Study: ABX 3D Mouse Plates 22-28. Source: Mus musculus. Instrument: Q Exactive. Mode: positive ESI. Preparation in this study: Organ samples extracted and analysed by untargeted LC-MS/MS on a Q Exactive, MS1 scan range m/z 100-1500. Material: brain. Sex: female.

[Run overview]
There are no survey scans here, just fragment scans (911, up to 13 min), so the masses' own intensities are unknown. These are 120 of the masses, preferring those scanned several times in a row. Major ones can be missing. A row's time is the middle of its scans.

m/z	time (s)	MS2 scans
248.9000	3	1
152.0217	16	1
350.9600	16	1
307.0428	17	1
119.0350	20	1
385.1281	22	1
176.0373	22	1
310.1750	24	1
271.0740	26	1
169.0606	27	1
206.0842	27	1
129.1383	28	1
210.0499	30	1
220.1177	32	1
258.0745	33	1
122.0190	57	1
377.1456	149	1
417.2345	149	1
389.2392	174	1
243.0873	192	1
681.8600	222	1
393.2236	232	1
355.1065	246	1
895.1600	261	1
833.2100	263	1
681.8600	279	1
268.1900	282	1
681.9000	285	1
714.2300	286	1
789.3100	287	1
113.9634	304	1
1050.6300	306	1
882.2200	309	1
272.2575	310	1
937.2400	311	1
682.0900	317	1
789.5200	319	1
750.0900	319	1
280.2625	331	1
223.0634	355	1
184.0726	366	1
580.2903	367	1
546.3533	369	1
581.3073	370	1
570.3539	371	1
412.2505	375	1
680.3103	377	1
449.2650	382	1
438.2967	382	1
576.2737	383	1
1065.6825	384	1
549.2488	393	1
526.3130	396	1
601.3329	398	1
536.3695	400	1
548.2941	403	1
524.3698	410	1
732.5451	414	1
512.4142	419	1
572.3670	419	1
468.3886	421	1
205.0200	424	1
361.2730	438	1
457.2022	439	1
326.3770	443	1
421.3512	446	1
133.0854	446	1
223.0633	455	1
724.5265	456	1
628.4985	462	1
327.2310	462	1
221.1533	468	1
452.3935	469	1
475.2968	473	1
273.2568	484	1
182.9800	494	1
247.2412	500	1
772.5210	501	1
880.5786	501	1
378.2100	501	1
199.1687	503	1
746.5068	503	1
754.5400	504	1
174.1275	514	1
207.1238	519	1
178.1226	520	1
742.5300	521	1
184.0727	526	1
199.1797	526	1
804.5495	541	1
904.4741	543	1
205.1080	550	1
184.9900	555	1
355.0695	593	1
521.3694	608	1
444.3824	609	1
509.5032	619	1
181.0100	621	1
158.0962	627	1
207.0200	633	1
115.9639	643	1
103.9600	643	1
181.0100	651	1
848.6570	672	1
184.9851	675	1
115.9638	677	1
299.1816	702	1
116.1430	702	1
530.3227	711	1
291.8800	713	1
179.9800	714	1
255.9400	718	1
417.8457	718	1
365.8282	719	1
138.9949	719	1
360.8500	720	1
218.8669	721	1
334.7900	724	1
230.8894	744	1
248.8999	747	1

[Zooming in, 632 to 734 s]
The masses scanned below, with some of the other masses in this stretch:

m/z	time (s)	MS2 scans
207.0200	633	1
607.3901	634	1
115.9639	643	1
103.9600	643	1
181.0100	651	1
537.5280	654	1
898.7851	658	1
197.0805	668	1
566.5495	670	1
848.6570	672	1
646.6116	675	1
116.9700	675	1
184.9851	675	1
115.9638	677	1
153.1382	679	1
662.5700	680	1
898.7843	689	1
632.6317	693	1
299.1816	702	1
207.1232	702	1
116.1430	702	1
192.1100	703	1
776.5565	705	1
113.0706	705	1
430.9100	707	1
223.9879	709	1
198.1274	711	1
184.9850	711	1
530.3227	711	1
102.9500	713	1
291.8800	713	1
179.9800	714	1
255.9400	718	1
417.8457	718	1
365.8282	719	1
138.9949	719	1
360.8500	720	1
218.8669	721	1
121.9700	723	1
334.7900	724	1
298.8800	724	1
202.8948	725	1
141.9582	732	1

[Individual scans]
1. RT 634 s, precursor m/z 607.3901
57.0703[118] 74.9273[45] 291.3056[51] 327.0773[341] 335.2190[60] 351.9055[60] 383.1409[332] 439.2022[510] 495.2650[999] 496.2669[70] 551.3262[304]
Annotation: C38H56O4P+; most likely C38H55O4P as [M+H]+. No structure assigned. Estimated probability 0.97. Class: Organic phosphoric acids and derivatives.
Possible structures for C38H55O4P [M+H]+ (probability): CC(C)(C)c1ccc(OP(=O)(Oc2ccc(C(C)(C)C)cc2C(C)(C)C)Oc2ccc(C(C)(C)C)cc2C(C)(C)C)cc1 (in silico), p=0.15 | (2-tert-butylphenyl) bis(2,4-ditert-butylphenyl) phosphate, CC(C)(C)c1ccc(OP(=O)(Oc2ccccc2C(C)(C)C)Oc2ccc(C(C)(C)C)cc2C(C)(C)C)c(C(C)(C)C)c1, p=0.14 | not listed, p=0.71
Peaks: 57.0703 C4H9+ | 327.0773 C18H16O4P+ | 383.1409 C22H24O4P+ | 439.2022 C26H32O4P+ | 495.2650 C30H40O4P+ | 551.3262 C34H48O4P+ (loss of C4H8)

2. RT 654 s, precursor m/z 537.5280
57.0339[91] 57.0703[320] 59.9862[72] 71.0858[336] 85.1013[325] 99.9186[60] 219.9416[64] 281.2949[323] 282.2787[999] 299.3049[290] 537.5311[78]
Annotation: Low-mass fragments fit 85.1013 C6H13+, 71.0858 C5H11+, 57.0703 C4H9+, 57.0339 C3H5O+. No formula scored well. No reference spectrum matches.

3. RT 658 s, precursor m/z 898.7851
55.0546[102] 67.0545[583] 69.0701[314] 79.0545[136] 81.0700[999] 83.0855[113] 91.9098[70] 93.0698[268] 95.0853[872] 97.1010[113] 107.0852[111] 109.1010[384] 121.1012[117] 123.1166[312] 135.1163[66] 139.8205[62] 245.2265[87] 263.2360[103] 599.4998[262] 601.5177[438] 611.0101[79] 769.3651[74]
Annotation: Lipid: TG 54:5 (C57H100O6, [M+NH4]+).
Peaks: 55.0546 C4H7+ | 67.0545 C5H7+ | 69.0701 C5H9+ | 79.0545 C6H7+ | 81.0700 C6H9+ | 83.0855 C6H11+ | 93.0698 C7H9+ | 95.0853 C7H11+ | 97.1010 C7H13+ | 107.0852 C8H11+ | 109.1010 C8H13+ | 121.1012 C9H13+ | 123.1166 C9H15+ | 135.1163 C10H15+ | 245.2265 C18H29+ | 263.2360 C18H31O+ | 601.5177 C39H69O4+

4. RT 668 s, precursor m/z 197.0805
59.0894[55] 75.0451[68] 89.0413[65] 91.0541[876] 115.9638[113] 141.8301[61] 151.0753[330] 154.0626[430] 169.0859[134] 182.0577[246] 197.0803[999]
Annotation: C10H13O4+; most likely C10H12O4 as [M+H]+. No structure assigned. Estimated probability 0.85.
Peaks: 91.0541 C7H7+ | 151.0753 C9H11O2+ (loss of CH2O2) | 154.0626 C8H10O3+• | 169.0859 C9H13O3+ (loss of CO) | 182.0577 C9H10O4+• | 197.0803 C10H13O4+ (precursor)

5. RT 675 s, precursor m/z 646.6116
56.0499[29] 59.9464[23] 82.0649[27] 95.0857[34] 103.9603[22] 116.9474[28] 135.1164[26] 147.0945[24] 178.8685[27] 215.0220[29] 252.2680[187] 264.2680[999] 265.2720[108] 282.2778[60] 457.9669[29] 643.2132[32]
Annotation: [M+H]+ of Cer 18:1;O2/24:2, C42H79NO3 (rule-based lipid annotation).
Peaks: 252.2680 C17H34N+ | 264.2680 C18H34N+ | 282.2778 C18H36NO+

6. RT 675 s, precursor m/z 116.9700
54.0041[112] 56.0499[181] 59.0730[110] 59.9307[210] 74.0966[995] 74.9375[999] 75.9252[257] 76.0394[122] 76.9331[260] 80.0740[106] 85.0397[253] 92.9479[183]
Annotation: No formula scored well. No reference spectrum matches.

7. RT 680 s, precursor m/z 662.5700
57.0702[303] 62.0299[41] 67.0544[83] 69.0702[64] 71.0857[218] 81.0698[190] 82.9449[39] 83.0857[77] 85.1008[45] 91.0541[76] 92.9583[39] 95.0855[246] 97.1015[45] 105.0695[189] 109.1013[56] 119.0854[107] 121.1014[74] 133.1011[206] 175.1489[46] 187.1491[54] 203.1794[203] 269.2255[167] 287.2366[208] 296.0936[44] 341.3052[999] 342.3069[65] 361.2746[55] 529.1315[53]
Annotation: Best ion formula, uncertain: C41H76NO5+.
Peaks: 57.0702 C4H9+ | 67.0544 C5H7+ | 69.0702 C5H9+ | 71.0857 C5H11+ | 81.0698 C6H9+ | 83.0857 C6H11+ | 85.1008 C6H13+ | 91.0541 C7H7+ | 95.0855 C7H11+ | 97.1015 C7H13+ | 105.0695 C8H9+ | 109.1013 C8H13+ | 119.0854 C9H11+ | 121.1014 C9H13+ | 133.1011 C10H13+ | 203.1794 C15H23+ | 269.2255 C20H29+ | 287.2366 C20H31O+ | 341.3052 C21H41O3+ | 361.2746 C23H37O3+

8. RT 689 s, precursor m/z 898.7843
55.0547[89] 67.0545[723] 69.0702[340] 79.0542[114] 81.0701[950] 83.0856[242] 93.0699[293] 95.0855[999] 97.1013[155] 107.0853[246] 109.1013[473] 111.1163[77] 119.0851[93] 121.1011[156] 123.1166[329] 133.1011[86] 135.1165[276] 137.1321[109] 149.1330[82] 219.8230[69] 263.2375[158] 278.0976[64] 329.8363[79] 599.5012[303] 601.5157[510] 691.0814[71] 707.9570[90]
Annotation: triacylglycerol; TG 54:5; C57H100O6; [M+NH4]+.
Peaks: 55.0547 C4H7+ | 67.0545 C5H7+ | 69.0702 C5H9+ | 79.0542 C6H7+ | 81.0701 C6H9+ | 83.0856 C6H11+ | 93.0699 C7H9+ | 95.0855 C7H11+ | 97.1013 C7H13+ | 107.0853 C8H11+ | 109.1013 C8H13+ | 111.1163 C8H15+ | 119.0851 C9H11+ | 121.1011 C9H13+ | 123.1166 C9H15+ | 133.1011 C10H13+ | 135.1165 C10H15+ | 137.1321 C10H17+ | 149.1330 C11H17+ | 263.2375 C18H31O+ | 599.5012 C39H67O4+ | 601.5157 C39H69O4+

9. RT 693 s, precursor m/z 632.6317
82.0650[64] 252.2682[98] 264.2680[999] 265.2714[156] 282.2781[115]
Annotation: Lipid: Cer 18:1;O2/24:0 (C42H83NO3, [M+H-H2O]+).
Peaks: 82.0650 C5H8N+ | 252.2682 C17H34N+ | 264.2680 C18H34N+ | 282.2781 C18H36NO+

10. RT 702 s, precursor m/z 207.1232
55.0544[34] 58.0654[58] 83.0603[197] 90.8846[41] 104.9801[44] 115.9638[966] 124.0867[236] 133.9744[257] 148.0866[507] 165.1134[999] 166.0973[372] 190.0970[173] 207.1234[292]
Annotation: The ion is C10H15N4O+. Estimated probability 0.95.
Peaks: 58.0654 C3H8N+ | 83.0603 C4H7N2+ | 124.0867 C6H10N3+ (loss of C4H5NO) | 148.0866 C8H10N3+ (loss of C2H5NO) | 165.1134 C8H13N4+ (loss of C2H2O) | 166.0973 C8H12N3O+ (loss of C2H3N) | 190.0970 C10H12N3O+ (loss of NH3) | 207.1234 C10H15N4O+ (precursor)

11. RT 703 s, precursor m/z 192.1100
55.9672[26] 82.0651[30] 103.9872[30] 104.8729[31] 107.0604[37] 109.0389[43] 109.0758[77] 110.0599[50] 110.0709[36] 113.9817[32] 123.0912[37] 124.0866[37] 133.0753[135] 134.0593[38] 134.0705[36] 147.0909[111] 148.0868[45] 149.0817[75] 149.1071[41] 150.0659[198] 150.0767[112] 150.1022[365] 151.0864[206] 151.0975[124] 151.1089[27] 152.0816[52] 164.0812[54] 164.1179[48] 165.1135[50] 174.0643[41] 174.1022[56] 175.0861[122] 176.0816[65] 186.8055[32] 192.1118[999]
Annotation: Low-mass fragments fit 151.0975 C7H11N4+, 150.1022 C8H12N3+, 149.0817 C7H9N4+, 148.0868 C8H10N3+, 134.0705 C7H8N3+, 124.0866 C6H10N3+, 123.0912 C7H11N2+, 110.0709 C5H8N3+, 110.0599 C6H8NO+, 109.0758 C6H9N2+, 82.0651 C5H8N+. No formula scored well. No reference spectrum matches.

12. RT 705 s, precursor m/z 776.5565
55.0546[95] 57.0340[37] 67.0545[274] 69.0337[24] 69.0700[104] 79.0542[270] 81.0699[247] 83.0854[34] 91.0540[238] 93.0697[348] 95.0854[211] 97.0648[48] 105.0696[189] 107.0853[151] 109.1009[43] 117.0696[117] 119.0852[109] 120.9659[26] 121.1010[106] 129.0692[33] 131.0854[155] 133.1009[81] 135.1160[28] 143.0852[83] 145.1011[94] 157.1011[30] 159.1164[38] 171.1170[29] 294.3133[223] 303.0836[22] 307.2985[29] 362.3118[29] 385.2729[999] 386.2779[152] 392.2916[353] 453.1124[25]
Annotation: The ion is C45H79NO7P+. Estimated probability 0.99. Class: Glycerophospholipids.
Peaks: 55.0546 C4H7+ | 67.0545 C5H7+ | 69.0700 C5H9+ | 79.0542 C6H7+ | 81.0699 C6H9+ | 91.0540 C7H7+ | 93.0697 C7H9+ | 95.0854 C7H11+ | 97.0648 C6H9O+ | 105.0696 C8H9+ | 107.0853 C8H11+ | 109.1009 C8H13+ | 117.0696 C9H9+ | 119.0852 C9H11+ | 121.1010 C9H13+ | 131.0854 C10H11+ | 133.1009 C10H13+ | 143.0852 C11H11+ | 145.1011 C11H13+ | 385.2729 C25H37O3+ | 392.2916 C20H43NO4P+

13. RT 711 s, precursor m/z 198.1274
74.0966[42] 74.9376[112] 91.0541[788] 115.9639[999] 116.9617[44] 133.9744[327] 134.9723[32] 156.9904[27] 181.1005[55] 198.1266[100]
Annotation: The ion is C14H16N+. Some main peaks are unassigned, so the spectrum may be mixed.

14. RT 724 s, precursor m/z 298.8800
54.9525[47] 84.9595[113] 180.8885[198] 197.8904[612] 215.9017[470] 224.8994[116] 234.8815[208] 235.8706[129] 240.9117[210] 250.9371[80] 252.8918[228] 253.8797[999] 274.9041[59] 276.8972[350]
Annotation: Reads as inorganic or metal-containing ion. Estimated probability 0.80.

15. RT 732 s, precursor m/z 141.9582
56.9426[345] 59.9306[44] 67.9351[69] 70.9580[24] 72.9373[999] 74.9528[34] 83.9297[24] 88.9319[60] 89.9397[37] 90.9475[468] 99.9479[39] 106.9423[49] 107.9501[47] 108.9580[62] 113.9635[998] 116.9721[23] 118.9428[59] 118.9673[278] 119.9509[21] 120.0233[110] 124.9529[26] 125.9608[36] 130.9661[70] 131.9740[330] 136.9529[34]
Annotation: Reads as inorganic or metal-containing ion. Estimated probability 0.80.

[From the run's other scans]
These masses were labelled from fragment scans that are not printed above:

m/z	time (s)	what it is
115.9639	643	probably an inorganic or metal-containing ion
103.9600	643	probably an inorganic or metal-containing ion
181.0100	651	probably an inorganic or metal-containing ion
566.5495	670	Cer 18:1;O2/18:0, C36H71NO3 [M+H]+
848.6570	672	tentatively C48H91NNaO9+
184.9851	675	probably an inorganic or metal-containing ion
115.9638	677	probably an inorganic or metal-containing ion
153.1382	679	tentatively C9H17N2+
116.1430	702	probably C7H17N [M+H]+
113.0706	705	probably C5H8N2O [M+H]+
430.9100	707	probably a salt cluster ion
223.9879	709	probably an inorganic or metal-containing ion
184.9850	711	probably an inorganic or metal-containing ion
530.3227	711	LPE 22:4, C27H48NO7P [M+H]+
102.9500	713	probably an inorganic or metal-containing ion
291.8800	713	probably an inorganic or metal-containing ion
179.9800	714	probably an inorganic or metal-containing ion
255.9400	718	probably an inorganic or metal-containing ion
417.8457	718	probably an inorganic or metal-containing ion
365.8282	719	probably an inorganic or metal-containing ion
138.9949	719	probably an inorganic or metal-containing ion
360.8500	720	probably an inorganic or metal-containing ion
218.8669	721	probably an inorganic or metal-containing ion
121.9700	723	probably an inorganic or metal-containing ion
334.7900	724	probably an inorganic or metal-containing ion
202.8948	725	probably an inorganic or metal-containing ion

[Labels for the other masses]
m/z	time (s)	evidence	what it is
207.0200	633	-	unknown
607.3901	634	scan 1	probably C38H55O4P [M+H]+
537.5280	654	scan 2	unknown
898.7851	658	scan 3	TG 54:5, C57H100O6 [M+NH4]+
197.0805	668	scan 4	probably C10H12O4 [M+H]+
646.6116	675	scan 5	Cer 18:1;O2/24:2, C42H79NO3 [M+H]+
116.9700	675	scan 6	unknown
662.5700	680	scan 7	tentatively C41H76NO5+
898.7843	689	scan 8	TG 54:5, C57H100O6 [M+NH4]+
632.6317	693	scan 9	Cer 18:1;O2/24:0, C42H83NO3 [M+H-H2O]+
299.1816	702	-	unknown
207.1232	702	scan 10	C10H15N4O+
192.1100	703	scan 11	unknown
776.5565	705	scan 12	C45H79NO7P+
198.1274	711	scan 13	probably C14H16N+ (the spectrum may be mixed)
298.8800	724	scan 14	probably an inorganic or metal-containing ion
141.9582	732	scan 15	probably an inorganic or metal-containing ion